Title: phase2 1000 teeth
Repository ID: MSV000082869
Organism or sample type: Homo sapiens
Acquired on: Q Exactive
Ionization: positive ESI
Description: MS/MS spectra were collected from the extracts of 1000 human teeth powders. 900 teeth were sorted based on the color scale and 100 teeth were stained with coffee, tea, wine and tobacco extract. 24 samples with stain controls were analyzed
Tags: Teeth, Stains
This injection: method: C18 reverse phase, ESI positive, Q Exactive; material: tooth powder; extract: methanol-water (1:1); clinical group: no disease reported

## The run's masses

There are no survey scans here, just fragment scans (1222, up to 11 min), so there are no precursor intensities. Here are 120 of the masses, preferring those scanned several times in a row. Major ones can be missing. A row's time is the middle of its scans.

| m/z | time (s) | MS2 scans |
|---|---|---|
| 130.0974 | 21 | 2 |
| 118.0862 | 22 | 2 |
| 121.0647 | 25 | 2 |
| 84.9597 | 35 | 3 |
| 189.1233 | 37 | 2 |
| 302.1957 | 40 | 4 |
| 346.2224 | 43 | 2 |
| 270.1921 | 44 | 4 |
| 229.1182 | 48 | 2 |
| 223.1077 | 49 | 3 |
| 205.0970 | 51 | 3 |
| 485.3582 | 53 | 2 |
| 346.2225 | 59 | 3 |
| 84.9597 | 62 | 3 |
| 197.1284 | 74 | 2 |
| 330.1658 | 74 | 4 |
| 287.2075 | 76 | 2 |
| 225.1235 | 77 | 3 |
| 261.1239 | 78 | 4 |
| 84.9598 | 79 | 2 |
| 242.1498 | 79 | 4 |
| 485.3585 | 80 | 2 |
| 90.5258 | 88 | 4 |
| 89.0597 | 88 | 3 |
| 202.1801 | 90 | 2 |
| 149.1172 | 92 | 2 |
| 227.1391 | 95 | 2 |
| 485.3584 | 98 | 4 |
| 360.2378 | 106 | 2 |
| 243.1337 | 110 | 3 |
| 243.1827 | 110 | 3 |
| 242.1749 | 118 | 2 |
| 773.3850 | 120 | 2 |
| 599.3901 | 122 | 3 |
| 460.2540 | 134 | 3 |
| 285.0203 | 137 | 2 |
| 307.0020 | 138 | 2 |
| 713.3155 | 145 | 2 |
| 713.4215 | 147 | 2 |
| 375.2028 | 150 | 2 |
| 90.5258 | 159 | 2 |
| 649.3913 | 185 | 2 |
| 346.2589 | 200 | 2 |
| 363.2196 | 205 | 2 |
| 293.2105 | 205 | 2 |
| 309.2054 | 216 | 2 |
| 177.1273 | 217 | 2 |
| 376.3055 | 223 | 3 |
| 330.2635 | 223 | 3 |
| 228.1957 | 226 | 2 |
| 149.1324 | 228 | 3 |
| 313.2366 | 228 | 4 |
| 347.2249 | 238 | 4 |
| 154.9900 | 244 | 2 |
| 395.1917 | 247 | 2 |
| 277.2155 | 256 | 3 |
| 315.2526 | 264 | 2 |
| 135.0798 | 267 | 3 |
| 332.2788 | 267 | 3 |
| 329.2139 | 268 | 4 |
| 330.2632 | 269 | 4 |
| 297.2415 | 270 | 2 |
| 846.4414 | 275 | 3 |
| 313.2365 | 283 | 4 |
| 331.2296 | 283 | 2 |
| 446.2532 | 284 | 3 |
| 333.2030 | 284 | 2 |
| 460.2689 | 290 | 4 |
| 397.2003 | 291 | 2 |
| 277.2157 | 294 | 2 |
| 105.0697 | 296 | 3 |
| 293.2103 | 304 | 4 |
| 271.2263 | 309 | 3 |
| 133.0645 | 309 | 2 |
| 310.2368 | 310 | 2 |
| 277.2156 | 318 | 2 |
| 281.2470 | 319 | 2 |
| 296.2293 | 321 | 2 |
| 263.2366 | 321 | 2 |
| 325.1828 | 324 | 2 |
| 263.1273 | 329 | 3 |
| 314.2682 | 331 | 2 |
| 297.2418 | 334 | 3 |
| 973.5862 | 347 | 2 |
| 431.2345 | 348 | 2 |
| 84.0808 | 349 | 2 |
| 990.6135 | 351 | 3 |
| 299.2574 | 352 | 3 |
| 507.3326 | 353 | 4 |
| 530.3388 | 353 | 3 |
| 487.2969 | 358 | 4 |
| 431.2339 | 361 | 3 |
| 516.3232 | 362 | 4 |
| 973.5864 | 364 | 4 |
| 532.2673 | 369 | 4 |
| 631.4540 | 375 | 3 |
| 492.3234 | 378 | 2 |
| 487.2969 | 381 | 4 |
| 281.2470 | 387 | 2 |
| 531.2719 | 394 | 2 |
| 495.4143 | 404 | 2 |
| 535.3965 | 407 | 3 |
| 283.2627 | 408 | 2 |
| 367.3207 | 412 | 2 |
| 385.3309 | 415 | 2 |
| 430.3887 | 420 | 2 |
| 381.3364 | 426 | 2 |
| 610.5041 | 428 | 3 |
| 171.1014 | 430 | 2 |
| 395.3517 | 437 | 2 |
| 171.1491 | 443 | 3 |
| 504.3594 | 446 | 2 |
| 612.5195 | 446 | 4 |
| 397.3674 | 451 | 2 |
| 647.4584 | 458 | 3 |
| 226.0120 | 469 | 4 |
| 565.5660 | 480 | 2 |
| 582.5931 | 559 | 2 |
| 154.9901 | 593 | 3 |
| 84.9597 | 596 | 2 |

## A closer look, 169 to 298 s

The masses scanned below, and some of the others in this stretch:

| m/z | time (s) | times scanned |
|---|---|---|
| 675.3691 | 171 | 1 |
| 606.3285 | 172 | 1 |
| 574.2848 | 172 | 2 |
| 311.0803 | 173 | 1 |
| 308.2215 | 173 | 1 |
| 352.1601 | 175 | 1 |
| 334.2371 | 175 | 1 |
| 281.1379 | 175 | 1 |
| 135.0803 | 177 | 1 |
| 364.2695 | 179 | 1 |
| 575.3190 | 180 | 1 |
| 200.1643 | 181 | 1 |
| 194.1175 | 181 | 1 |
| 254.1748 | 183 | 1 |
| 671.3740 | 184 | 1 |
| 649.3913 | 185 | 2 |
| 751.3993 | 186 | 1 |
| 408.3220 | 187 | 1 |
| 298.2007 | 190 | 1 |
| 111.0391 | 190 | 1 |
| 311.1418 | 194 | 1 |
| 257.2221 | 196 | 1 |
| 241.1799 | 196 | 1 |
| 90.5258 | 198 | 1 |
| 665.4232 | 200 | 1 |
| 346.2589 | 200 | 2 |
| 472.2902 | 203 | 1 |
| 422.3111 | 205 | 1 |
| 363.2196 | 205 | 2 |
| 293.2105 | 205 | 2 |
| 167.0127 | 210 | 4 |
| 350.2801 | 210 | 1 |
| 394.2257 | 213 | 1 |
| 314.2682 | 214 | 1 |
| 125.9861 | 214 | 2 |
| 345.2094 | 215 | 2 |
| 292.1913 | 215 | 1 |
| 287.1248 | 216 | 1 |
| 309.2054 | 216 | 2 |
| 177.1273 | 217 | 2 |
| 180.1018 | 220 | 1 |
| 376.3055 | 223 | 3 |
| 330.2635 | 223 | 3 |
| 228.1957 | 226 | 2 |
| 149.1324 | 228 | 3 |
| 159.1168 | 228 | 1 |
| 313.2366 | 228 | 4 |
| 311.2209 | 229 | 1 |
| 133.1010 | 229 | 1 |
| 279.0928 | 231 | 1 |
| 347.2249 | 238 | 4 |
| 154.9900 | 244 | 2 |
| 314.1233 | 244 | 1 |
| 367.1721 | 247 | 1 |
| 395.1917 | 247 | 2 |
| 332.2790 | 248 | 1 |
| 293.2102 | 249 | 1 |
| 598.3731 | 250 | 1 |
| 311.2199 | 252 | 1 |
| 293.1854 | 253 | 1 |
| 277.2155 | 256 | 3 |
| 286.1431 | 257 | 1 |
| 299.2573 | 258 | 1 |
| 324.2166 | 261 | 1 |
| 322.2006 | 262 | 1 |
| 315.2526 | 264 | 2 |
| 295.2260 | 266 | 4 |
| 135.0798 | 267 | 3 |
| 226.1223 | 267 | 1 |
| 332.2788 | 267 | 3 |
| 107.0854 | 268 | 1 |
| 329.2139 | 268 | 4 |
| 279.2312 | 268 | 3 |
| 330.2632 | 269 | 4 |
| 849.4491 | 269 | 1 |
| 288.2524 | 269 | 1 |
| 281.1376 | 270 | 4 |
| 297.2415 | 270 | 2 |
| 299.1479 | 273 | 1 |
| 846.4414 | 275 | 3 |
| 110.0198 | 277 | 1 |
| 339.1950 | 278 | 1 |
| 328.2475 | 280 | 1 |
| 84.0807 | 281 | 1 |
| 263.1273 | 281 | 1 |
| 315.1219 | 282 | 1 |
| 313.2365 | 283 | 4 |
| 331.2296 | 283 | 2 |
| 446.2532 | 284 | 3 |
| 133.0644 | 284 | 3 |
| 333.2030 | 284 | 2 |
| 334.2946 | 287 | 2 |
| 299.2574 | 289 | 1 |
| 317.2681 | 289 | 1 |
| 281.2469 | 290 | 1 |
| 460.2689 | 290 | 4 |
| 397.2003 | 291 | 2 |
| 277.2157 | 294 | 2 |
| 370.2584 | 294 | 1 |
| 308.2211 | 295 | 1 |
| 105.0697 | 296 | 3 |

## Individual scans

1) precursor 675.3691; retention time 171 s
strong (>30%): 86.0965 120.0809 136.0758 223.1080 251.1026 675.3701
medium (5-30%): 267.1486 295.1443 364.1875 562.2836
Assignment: Ion C31H52N6NaO9+, likely [M+Na]+ of C31H52N6O9; structure open. This scan alone may not settle the call. Confidence 0.79.
Fragment ions: 675.3701 = C31H52N6NaO9+ (precursor); 562.2836 = C25H41N5NaO8+; 267.1486 = C17H19N2O+; 223.1080 = C11H15N2O3+; 136.0758 = C8H10NO+; 120.0809 = C8H10N+; 86.0965 = C5H12N+

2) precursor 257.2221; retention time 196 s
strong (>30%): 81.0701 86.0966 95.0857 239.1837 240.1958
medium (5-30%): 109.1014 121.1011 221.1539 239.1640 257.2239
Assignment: Tentative composition C14H29N2O2+. Confidence 0.81.
Fragment ions: 257.2239 = C14H29N2O2+ (precursor); 240.1958 = C14H26NO2+; 121.1011 = C9H13+; 109.1014 = C8H13+; 95.0857 = C7H11+; 86.0966 = C5H12N+; 81.0701 = C6H9+

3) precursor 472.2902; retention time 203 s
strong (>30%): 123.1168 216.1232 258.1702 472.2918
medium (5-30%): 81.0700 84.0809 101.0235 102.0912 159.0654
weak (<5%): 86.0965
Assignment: Tentative formulas, best first: C24H42NO8+ 0.80. Under C24H42NO8+: assigned product ions: 258.1702 C13H24NO4+, 216.1232 C10H18NO4+, 159.0654 C7H11O4+, 123.1168 C9H15+, 101.0235 C4H5O3+, 81.0700 C6H9+. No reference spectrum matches.

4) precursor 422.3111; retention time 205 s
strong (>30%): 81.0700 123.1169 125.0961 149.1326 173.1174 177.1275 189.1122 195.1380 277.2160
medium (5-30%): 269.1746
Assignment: Likely the lipid MG 18:1;O3 (C21H40O7, [M+NH4]+). Confidence 0.83.
Fragment ions: 277.2160 = C18H29O2+; 195.1380 = C12H19O2+; 189.1122 = C9H17O4+; 177.1275 = C12H17O+; 173.1174 = C9H17O3+; 149.1326 = C11H17+; 125.0961 = C8H13O+; 123.1169 = C9H15+; 81.0700 = C6H9+

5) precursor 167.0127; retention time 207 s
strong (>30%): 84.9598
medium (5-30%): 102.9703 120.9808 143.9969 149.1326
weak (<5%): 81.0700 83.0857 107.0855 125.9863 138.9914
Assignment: Reads as inorganic or metal-containing ion. Confidence 0.80.

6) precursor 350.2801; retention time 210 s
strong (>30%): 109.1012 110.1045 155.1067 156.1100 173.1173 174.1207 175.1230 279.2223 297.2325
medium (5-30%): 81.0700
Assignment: Low-mass fragments fit 155.1067 C9H15O2+, 109.1012 C8H13+, 81.0700 C6H9+. No formula scored well. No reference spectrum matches.

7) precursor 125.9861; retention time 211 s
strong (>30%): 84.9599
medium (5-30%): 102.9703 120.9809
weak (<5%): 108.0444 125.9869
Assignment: Probably not a sample metabolite as such: calcium adduct ion, CaC3H4NO2+. Confidence 0.65.

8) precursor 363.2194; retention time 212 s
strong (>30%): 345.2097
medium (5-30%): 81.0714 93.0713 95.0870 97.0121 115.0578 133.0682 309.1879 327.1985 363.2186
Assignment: Tentative composition C18H35O5S+. Confidence 0.59.
Fragment ions: 363.2186 = C18H35O5S+ (precursor); 345.2097 = C18H33O4S+; 327.1985 = C18H31O3S+; 309.1879 = C18H29O2S+; 133.0682 = C6H13OS+; 115.0578 = C6H11S+

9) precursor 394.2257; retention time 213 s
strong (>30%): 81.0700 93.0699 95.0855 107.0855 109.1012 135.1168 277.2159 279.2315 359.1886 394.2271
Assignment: Ion C18H36NO6S+, likely [M+NH4]+ of C18H32O6S; structure open. Confidence 0.89.
Fragment ions: 394.2271 = C18H36NO6S+ (precursor); 359.1886 = C18H31O5S+; 135.1168 = C10H15+; 109.1012 = C8H13+; 107.0855 = C8H11+; 95.0855 = C7H11+; 93.0699 = C7H9+; 81.0700 = C6H9+

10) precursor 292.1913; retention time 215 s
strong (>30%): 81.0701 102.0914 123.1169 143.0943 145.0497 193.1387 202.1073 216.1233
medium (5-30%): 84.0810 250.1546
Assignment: Tentative composition C17H26NO3+. This scan alone may not settle the call. Confidence 0.54.
Fragment ions: 123.1169 = C9H15+; 102.0914 = C5H12NO+; 84.0810 = C5H10N+; 81.0701 = C6H9+

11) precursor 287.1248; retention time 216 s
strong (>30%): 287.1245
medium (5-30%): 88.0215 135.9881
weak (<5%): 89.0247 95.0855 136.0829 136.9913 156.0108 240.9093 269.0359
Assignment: Ion formula C15H20NaO4+; adduct and structure open. This scan alone may not settle the call.

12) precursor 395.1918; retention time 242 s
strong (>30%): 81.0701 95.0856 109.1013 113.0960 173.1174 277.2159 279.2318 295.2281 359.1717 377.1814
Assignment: Losses from the precursor: H2O to 377.1814, 2 H2O to 359.1717. Low-mass fragments fit 173.1174 C9H17O3+, 113.0960 C7H13O+, 109.1013 C8H13+, 95.0856 C7H11+, 81.0701 C6H9+. Tentative formulas, best first: C18H35O5S2+ 0.13. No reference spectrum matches.

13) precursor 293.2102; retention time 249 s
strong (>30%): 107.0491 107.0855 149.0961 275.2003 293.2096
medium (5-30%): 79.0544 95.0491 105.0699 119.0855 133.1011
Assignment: Ion formula C18H29O3+; adduct and structure open. Confidence 1.00.
Fragment ions: 293.2096 = C18H29O3+ (precursor); 275.2003 = C18H27O2+; 149.0961 = C10H13O+; 133.1011 = C10H13+; 119.0855 = C9H11+; 107.0855 = C8H11+; 107.0491 = C7H7O+; 105.0699 = C8H9+; 95.0491 = C6H7O+; 79.0544 = C6H7+

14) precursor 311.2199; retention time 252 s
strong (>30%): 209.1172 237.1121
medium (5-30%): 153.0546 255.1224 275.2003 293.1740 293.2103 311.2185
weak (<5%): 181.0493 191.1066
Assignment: Ion formula C18H31O4+; adduct and structure open. Some main peaks are unassigned, so the spectrum may be mixed.

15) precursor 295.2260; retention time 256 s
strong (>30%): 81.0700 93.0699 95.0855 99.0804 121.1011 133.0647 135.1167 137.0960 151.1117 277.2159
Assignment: Ion formula C18H31O3+; adduct and structure open. Confidence 1.00.
Fragment ions: 277.2159 = C18H29O2+; 151.1117 = C10H15O+; 137.0960 = C9H13O+; 135.1167 = C10H15+; 133.0647 = C9H9O+; 121.1011 = C9H13+; 99.0804 = C6H11O+; 95.0855 = C7H11+; 93.0699 = C7H9+; 81.0700 = C6H9+

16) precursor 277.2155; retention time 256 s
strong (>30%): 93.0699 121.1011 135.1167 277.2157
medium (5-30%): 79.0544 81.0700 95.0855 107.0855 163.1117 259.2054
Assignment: Ion formula C18H29O2+; adduct and structure open. Confidence 1.00.
Fragment ions: 277.2157 = C18H29O2+ (precursor); 259.2054 = C18H27O+; 163.1117 = C11H15O+; 135.1167 = C10H15+; 121.1011 = C9H13+; 107.0855 = C8H11+; 95.0855 = C7H11+; 93.0699 = C7H9+; 81.0700 = C6H9+; 79.0544 = C6H7+

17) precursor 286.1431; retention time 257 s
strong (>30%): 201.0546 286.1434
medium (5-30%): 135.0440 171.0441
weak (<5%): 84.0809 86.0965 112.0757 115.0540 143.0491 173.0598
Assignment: Neutral formula C17H19NO3 ([M+H]+); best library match Piperine, SMILES O=C(C=CC=Cc1ccc2c(c1)OCO2)N1CCCCC1.
Fragment ions: 286.1434 = C17H20NO3+ (precursor); 201.0546 = C12H9O3+; 173.0598 = C11H9O2+; 171.0441 = C11H7O2+; 143.0491 = C10H7O+; 135.0440 = C8H7O2+; 115.0540 = C9H7+; 112.0757 = C6H10NO+; 86.0965 = C5H12N+; 84.0809 = C5H10N+ tetrahydropyridinium (piperidine type)

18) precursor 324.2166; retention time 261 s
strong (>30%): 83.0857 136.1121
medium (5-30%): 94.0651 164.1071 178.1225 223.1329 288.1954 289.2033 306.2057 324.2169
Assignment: Ion formula C18H30NO4+; adduct and structure open. Confidence 1.00.
Fragment ions: 324.2169 = C18H30NO4+ (precursor); 306.2057 = C18H28NO3+; 289.2033 = C18H27NO2+•; 288.1954 = C18H26NO2+; 223.1329 = C13H19O3+; 178.1225 = C11H16NO+; 164.1071 = C10H14NO+; 136.1121 = C9H14N+; 94.0651 = C6H8N+; 83.0857 = C6H11+

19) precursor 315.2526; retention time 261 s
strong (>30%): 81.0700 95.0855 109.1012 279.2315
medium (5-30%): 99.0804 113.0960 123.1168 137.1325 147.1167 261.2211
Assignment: Ion C18H35O4+, likely [M+H]+ of C18H34O4; structure open. Confidence 0.81.
Fragment ions: 279.2315 = C18H31O2+; 261.2211 = C18H29O+; 147.1167 = C11H15+; 137.1325 = C10H17+; 123.1168 = C9H15+; 113.0960 = C7H13O+; 109.1012 = C8H13+; 99.0804 = C6H11O+; 95.0855 = C7H11+; 81.0700 = C6H9+
Possible structures for C18H34O4 [M+H]+ (probability): 18-hydroxy-(9,10)-epoxy-octadecanoate, O=C(O)CCCCCCCC1OC1CCCCCCCCO 10%; none of these 90%

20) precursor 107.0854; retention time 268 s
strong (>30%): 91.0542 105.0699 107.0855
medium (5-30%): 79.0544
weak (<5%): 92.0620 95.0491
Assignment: Ion formula C8H11+; adduct and structure open. Confidence 1.00.
Fragment ions: 107.0855 = C8H11+ (precursor); 91.0542 = C7H7+; 79.0544 = C6H7+
Possible structures for C8H12O [M+H-H2O]+ (probability): 2,5-dimethylcyclohexa-2,4-dien-1-ol, CC1=CC=C(C)C(O)C1 7%; 1,5-dimethylcyclohexa-2,4-dien-1-ol, CC1=CC=CC(C)(O)C1 6%; 1,4-dimethylcyclohexa-2,4-dien-1-ol, CC1=CCC(C)(O)C=C1 5%; none of these 82%

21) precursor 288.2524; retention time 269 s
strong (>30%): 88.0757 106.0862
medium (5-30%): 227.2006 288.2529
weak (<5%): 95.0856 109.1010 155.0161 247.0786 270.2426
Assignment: Lauryl diethanolamide, CCCCCCCCCCCC(=O)N(CCO)CCO or a close isomer (C16H33NO3, [M+H]+). Confidence 0.99.
Fragment ions: 288.2529 = C16H34NO3+ (precursor); 227.2006 = C14H27O2+; 106.0862 = C4H12NO2+; 88.0757 = C4H10NO+
Possible structures for C16H33NO3 [M+H]+ (probability): Lauryl diethanolamide, CCCCCCCCCCCC(=O)N(CCO)CCO 16%; none of these 84%

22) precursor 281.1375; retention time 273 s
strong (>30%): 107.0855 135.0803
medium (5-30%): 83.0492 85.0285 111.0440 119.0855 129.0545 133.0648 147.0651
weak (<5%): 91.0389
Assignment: Ion formula C15H21O5+; adduct and structure open. Confidence 0.99.
Fragment ions: 147.0651 = C6H11O4+; 135.0803 = C9H11O+; 133.0648 = C9H9O+; 129.0545 = C6H9O3+; 119.0855 = C9H11+; 111.0440 = C6H7O2+; 107.0855 = C8H11+; 91.0389 = C3H7O3+; 85.0285 = C4H5O2+; 83.0492 = C5H7O+

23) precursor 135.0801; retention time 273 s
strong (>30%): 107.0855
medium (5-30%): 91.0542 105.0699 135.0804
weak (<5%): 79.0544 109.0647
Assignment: Ion formula C9H11O+; adduct and structure open. Confidence 1.00. Likely class: Benzene and substituted derivatives.
Fragment ions: 135.0804 = C9H11O+ (precursor); 109.0647 = C7H9O+; 107.0855 = C8H11+; 105.0699 = C8H9+; 91.0542 = C7H7+

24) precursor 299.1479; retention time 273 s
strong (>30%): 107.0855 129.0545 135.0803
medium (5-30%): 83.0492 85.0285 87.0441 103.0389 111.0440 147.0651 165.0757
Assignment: Ion C15H23O6+, likely [M+H]+ of C15H22O6; structure open. Confidence 0.98.
Fragment ions: 165.0757 = C6H13O5+; 147.0651 = C6H11O4+; 135.0803 = C9H11O+; 129.0545 = C6H9O3+; 111.0440 = C6H7O2+; 107.0855 = C8H11+; 103.0389 = C4H7O3+; 87.0441 = C4H7O2+; 85.0285 = C4H5O2+; 83.0492 = C5H7O+
Possible structures for C15H22O6 [M+H]+ (probability): Cc1ccc(C2OCC(O)C(C(O)C(O)CO)O2)cc1C 11%; Cc1ccc(C2OC(CO)C(O)C(C(O)CO)O2)cc1C 8%; Cc1ccc(C2OCC(O)C(C(O)C(O)CO)O2)c(C)c1 6%; none of these 75%

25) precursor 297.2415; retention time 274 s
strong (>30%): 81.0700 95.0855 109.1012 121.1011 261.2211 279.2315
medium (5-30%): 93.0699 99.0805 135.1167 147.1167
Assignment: Ion formula C18H33O3+; adduct and structure open. Confidence 1.00.
Fragment ions: 279.2315 = C18H31O2+; 261.2211 = C18H29O+; 147.1167 = C11H15+; 135.1167 = C10H15+; 121.1011 = C9H13+; 109.1012 = C8H13+; 99.0805 = C6H11O+; 95.0855 = C7H11+; 93.0699 = C7H9+; 81.0700 = C6H9+

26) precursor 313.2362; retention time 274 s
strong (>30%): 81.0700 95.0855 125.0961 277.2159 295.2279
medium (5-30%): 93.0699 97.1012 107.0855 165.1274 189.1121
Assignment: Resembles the [M+H-H2O]+ spectrum of FA 18:2;O3 (m/z 311.2217); the precursor differs by +H2. Ion formula C18H33O4+. Treat the relationship as a lead only.
Fragment ions: 295.2279 = C18H31O3+; 277.2159 = C18H29O2+; 165.1274 = C11H17O+; 125.0961 = C8H13O+; 107.0855 = C8H11+; 97.1012 = C7H13+; 95.0855 = C7H11+; 93.0699 = C7H9+; 81.0700 = C6H9+

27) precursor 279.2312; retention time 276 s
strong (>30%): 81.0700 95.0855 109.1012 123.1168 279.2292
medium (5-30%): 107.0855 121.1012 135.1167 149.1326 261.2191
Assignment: Lipid FA 18:3 (C18H30O2, [M+H]+), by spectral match.
Fragment ions: 279.2292 = C18H31O2+ (precursor); 149.1326 = C11H17+; 135.1167 = C10H15+; 123.1168 = C9H15+; 121.1012 = C9H13+; 109.1012 = C8H13+; 107.0855 = C8H11+; 95.0855 = C7H11+; 81.0700 = C6H9+

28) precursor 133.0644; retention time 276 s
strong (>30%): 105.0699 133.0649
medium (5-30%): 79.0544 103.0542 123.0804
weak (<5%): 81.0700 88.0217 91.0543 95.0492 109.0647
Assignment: Ion formula C9H9O+; adduct and structure open. Confidence 1.00.
Fragment ions: 133.0649 = C9H9O+ (precursor); 105.0699 = C8H9+; 103.0542 = C8H7+; 79.0544 = C6H7+

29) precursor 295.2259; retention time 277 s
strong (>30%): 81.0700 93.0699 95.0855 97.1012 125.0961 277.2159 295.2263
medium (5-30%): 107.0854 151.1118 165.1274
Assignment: Ion formula C18H31O3+; adduct and structure open. Confidence 1.00.
Fragment ions: 295.2263 = C18H31O3+ (precursor); 277.2159 = C18H29O2+; 165.1274 = C11H17O+; 151.1118 = C10H15O+; 125.0961 = C8H13O+; 107.0854 = C8H11+; 97.1012 = C7H13+; 95.0855 = C7H11+; 93.0699 = C7H9+; 81.0700 = C6H9+

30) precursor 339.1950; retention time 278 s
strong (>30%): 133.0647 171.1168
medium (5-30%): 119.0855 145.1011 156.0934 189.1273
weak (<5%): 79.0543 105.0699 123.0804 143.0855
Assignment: Ion formula C22H27O3+; adduct and structure open. Confidence 1.00.
Fragment ions: 189.1273 = C13H17O+; 171.1168 = C13H15+; 156.0934 = C12H12+•; 145.1011 = C11H13+; 143.0855 = C11H11+; 133.0647 = C9H9O+; 119.0855 = C9H11+

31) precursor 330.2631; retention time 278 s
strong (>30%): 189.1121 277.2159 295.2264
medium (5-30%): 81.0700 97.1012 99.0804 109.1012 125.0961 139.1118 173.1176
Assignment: Ion C18H36NO4+, likely [M+NH4]+ of C18H32O4; structure open. Confidence 0.93.
Fragment ions: 295.2264 = C18H31O3+; 277.2159 = C18H29O2+; 189.1121 = C9H17O4+; 173.1176 = C9H17O3+; 139.1118 = C9H15O+; 125.0961 = C8H13O+; 109.1012 = C8H13+; 99.0804 = C6H11O+; 97.1012 = C7H13+; 81.0700 = C6H9+

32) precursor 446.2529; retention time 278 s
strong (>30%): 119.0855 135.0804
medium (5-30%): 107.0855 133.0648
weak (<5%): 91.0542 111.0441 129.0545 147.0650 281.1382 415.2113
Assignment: Ion C25H36NO6+, likely [M+NH4]+ of C25H32O6; structure open. Confidence 0.90.
Fragment ions: 135.0804 = C9H11O+; 133.0648 = C9H9O+; 119.0855 = C9H11+; 107.0855 = C8H11+
Possible structures for C25H32O6 [M+NH4]+ (probability): Cc1ccc(C2OC(C(O)CO)C3OC(c4ccc(C)c(C)c4)OC(C)C3O2)cc1C 13%; Cc1ccc(C2OC3COC(c4ccc(C(C)C)cc4)OC3C(C(O)CO)O2)cc1C 9%; Cc1ccc(C2OCC3OC(c4ccc(C(C)C)cc4)OC(C(O)CO)C3O2)cc1C 5%; none of these 73%

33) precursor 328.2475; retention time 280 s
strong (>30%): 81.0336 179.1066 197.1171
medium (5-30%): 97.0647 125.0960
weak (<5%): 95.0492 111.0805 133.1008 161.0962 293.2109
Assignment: Ion formula C18H34NO4+; adduct and structure open. Confidence 0.99.
Fragment ions: 197.1171 = C11H17O3+; 179.1066 = C11H15O2+; 133.1008 = C10H13+; 125.0960 = C8H13O+; 97.0647 = C6H9O+; 81.0336 = C5H5O+

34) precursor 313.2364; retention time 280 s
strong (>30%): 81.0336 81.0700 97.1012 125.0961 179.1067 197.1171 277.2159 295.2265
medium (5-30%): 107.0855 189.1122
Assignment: Ion formula C18H33O4+; adduct and structure open. Confidence 1.00.
Fragment ions: 295.2265 = C18H31O3+; 277.2159 = C18H29O2+; 197.1171 = C11H17O3+; 189.1122 = C9H17O4+; 125.0961 = C8H13O+; 107.0855 = C8H11+; 97.1012 = C7H13+; 81.0700 = C6H9+; 81.0336 = C5H5O+

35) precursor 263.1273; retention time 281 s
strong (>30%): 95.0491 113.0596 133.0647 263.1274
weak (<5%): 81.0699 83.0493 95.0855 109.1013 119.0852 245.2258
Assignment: Ion formula C15H19O4+; adduct and structure open. Confidence 1.00.
Fragment ions: 263.1274 = C15H19O4+ (precursor); 133.0647 = C9H9O+; 113.0596 = C6H9O2+; 95.0491 = C6H7O+

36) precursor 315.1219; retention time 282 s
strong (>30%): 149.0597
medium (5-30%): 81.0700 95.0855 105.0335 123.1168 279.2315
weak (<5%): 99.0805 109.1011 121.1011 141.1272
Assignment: [M+H]+ of C18H18O5, probably Diethylene glycol dibenzoate, O=C(OCCOCCOC(=O)c1ccccc1)c1ccccc1. Confidence 0.81.
Fragment ions: 149.0597 = C9H9O2+; 105.0335 = C7H5O+ benzoyl; 95.0855 = C7H11+; 81.0700 = C6H9+
Possible structures for C18H18O5 [M+H]+ (probability): Diethylene glycol dibenzoate, O=C(OCCOCCOC(=O)c1ccccc1)c1ccccc1 81%; none of these 19%

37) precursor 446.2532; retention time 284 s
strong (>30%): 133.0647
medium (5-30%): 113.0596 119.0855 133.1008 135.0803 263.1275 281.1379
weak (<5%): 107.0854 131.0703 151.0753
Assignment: Ion C25H36NO6+, likely [M+NH4]+ of C25H32O6; structure open. Confidence 0.95.
Fragment ions: 281.1379 = C15H21O5+; 263.1275 = C15H19O4+; 135.0803 = C9H11O+; 133.1008 = C10H13+; 133.0647 = C9H9O+; 119.0855 = C9H11+; 113.0596 = C6H9O2+
Possible structures for C25H32O6 [M+NH4]+ (probability): Cc1ccc(C2OC3COC(c4ccc(C(C)C)cc4)OC3C(C(O)CO)O2)cc1C 19%; Cc1ccc(C2OCC3OC(c4ccc(C(C)C)cc4)OC(C(O)CO)C3O2)cc1C 10%; Cc1ccc(C2OC(C(O)CO)C3OC(c4ccc(C)c(C)c4)OC(C)C3O2)cc1C 5%; none of these 66%

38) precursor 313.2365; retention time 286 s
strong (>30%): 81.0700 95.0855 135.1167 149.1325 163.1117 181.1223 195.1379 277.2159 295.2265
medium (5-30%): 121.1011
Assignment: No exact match. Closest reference: FA 18:2;O3 ([M+H-H2O]+ 311.2217), shifted by +2.0157 (+H2). Ion formula C18H33O4+. Reads as two more hydrogens (a reduced form). The scaffold is a hypothesis.
Fragment ions: 295.2265 = C18H31O3+; 277.2159 = C18H29O2+; 195.1379 = C12H19O2+; 163.1117 = C11H15O+; 149.1325 = C11H17+; 135.1167 = C10H15+; 121.1011 = C9H13+; 95.0855 = C7H11+; 81.0700 = C6H9+

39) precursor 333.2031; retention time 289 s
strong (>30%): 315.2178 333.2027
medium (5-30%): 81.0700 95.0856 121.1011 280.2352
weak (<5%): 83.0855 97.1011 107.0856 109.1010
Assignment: Ion formula C18H30NaO4+; adduct and structure open. This ion alone may not settle the call.

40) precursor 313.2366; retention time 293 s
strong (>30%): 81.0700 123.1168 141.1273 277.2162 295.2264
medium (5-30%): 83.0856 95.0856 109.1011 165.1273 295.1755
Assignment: Ion formula C18H33O4+; adduct and structure open. Confidence 1.00.
Fragment ions: 295.2264 = C18H31O3+; 277.2162 = C18H29O2+; 165.1273 = C11H17O+; 141.1273 = C9H17O+; 123.1168 = C9H15+; 109.1011 = C8H13+; 95.0856 = C7H11+; 83.0856 = C6H11+; 81.0700 = C6H9+

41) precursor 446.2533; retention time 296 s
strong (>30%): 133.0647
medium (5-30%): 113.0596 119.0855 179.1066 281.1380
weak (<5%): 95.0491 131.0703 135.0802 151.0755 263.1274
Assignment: Ion formula C25H36NO6+; adduct and structure open. Confidence 0.99.
Fragment ions: 281.1380 = C15H21O5+; 179.1066 = C11H15O2+; 133.0647 = C9H9O+; 131.0703 = C6H11O3+; 119.0855 = C9H11+; 113.0596 = C6H9O2+

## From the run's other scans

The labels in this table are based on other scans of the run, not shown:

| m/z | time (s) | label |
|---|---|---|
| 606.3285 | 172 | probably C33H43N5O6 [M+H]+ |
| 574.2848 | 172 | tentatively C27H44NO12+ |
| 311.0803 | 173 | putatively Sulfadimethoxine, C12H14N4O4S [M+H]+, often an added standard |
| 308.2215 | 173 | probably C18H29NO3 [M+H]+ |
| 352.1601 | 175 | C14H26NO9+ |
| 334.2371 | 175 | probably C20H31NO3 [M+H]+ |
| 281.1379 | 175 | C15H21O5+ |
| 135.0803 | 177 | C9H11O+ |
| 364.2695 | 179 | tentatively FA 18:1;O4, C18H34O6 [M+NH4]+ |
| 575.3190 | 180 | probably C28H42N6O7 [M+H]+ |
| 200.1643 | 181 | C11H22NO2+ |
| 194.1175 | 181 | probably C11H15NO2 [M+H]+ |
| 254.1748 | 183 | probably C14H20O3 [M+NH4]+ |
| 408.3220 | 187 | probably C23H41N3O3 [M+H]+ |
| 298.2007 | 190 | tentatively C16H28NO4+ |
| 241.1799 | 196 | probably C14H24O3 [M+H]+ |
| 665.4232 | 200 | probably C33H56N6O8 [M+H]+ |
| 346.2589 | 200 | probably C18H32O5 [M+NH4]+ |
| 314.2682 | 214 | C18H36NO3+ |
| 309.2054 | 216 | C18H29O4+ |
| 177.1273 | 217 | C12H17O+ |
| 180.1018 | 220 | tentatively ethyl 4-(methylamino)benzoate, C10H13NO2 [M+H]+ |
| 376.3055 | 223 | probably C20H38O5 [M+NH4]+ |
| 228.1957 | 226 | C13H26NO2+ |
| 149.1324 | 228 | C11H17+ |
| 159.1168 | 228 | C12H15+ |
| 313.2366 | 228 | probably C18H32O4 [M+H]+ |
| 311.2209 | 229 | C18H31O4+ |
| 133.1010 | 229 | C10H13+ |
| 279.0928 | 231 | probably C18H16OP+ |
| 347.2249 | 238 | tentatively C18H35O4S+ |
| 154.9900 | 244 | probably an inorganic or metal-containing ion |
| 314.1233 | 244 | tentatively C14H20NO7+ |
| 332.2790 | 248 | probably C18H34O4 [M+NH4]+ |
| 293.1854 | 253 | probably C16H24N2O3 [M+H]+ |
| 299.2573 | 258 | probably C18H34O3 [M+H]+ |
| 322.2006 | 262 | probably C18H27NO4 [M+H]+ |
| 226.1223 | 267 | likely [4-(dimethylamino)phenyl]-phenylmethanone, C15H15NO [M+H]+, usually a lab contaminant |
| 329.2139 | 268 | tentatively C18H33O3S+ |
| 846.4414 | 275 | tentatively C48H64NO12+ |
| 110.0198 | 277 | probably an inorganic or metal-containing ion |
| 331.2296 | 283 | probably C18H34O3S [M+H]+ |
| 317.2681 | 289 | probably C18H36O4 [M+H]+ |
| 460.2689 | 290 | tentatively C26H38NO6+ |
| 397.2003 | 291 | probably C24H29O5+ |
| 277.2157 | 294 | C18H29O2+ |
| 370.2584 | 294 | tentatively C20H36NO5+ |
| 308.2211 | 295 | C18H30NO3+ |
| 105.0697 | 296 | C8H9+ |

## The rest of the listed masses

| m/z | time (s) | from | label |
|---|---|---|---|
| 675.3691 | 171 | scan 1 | probably C31H52N6O9 [M+Na]+ |
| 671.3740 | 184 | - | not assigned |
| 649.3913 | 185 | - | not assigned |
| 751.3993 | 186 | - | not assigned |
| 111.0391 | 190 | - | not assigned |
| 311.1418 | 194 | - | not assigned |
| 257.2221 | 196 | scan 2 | tentatively C14H29N2O2+ |
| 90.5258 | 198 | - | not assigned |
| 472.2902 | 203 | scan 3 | not assigned |
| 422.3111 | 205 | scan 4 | likely MG 18:1;O3, C21H40O7 [M+NH4]+ |
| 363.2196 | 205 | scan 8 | tentatively C18H35O5S+ |
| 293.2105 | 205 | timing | probably [M+H-2H2O]+ of the molecule that gives 346.2589 (C18H32O5) |
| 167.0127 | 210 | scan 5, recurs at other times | probably an inorganic or metal-containing ion (perhaps background, or a peak's tail) |
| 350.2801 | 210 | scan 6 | not assigned |
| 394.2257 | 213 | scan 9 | probably C18H32O6S [M+NH4]+ |
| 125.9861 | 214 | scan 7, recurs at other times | probably a calcium adduct ion (perhaps background, or a peak's tail) |
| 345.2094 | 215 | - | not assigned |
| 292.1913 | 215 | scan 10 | tentatively C17H26NO3+ |
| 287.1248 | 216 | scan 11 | probably C15H20NaO4+ |
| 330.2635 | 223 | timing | probably [M+NH4]+ of the molecule that gives 313.2366 (C18H32O4) |
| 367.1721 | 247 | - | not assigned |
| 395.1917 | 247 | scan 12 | not assigned |
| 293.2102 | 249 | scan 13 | C18H29O3+ |
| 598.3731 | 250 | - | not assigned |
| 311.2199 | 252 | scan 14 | probably C18H31O4+ (the spectrum may be mixed) |
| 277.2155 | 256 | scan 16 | C18H29O2+ |
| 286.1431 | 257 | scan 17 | putatively Piperine, C17H19NO3 [M+H]+ |
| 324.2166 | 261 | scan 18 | C18H30NO4+ |
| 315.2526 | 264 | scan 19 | probably C18H34O4 [M+H]+ |
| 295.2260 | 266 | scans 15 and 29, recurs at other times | C18H31O3+ (perhaps background, or a peak's tail) |
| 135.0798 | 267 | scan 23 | C9H11O+ |
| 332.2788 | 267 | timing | probably [M+NH4]+ of the molecule that gives 315.2526 (C18H34O4) |
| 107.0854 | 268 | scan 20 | C8H11+ |
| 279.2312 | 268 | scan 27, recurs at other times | putatively FA 18:3, C18H30O2 [M+H]+ (perhaps background, or a peak's tail) |
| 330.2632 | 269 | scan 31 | probably C18H32O4 [M+NH4]+ |
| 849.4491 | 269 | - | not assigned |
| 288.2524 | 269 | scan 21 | Lauryl diethanolamide or an isomer, C16H33NO3 [M+H]+, usually a lab contaminant |
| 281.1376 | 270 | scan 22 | C15H21O5+ |
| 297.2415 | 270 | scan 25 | C18H33O3+ |
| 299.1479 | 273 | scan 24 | probably C15H22O6 [M+H]+ |
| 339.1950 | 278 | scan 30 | C22H27O3+ |
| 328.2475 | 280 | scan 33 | C18H34NO4+ |
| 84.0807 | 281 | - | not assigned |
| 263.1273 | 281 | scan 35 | C15H19O4+ |
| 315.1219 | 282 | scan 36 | likely Diethylene glycol dibenzoate, C18H18O5 [M+H]+, usually a lab contaminant |
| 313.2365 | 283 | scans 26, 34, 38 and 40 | C18H33O4+ |
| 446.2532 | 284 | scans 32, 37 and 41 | probably C25H32O6 [M+NH4]+ |
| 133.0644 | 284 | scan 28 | C9H9O+ |
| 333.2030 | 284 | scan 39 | probably C18H30NaO4+ |
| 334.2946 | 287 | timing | probably [M+NH4]+ of the molecule that gives 317.2681 (C18H36O4) |
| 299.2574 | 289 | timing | probably [M+H-H2O]+ of the molecule that gives 317.2681 (C18H36O4) |
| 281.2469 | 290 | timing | probably [M+H-2H2O]+ of the molecule that gives 317.2681 (C18H36O4) |

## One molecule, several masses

- At 200 s, 2 masses probably come from one molecule, C18H32O5: 346.2589 [M+NH4]+ and 293.2105 [M+H-2H2O]+.
- At 228 s, 2 masses probably come from one molecule, C18H32O4: 313.2366 [M+H]+ and 330.2635 [M+NH4]+.
- At 264 s, 2 masses probably come from one molecule, C18H34O4: 315.2526 [M+H]+ and 332.2788 [M+NH4]+.
- At 289 s, 4 masses probably come from one molecule, C18H36O4: 317.2681 [M+H]+, 334.2946 [M+NH4]+, 299.2574 [M+H-H2O]+ and 281.2469 [M+H-2H2O]+.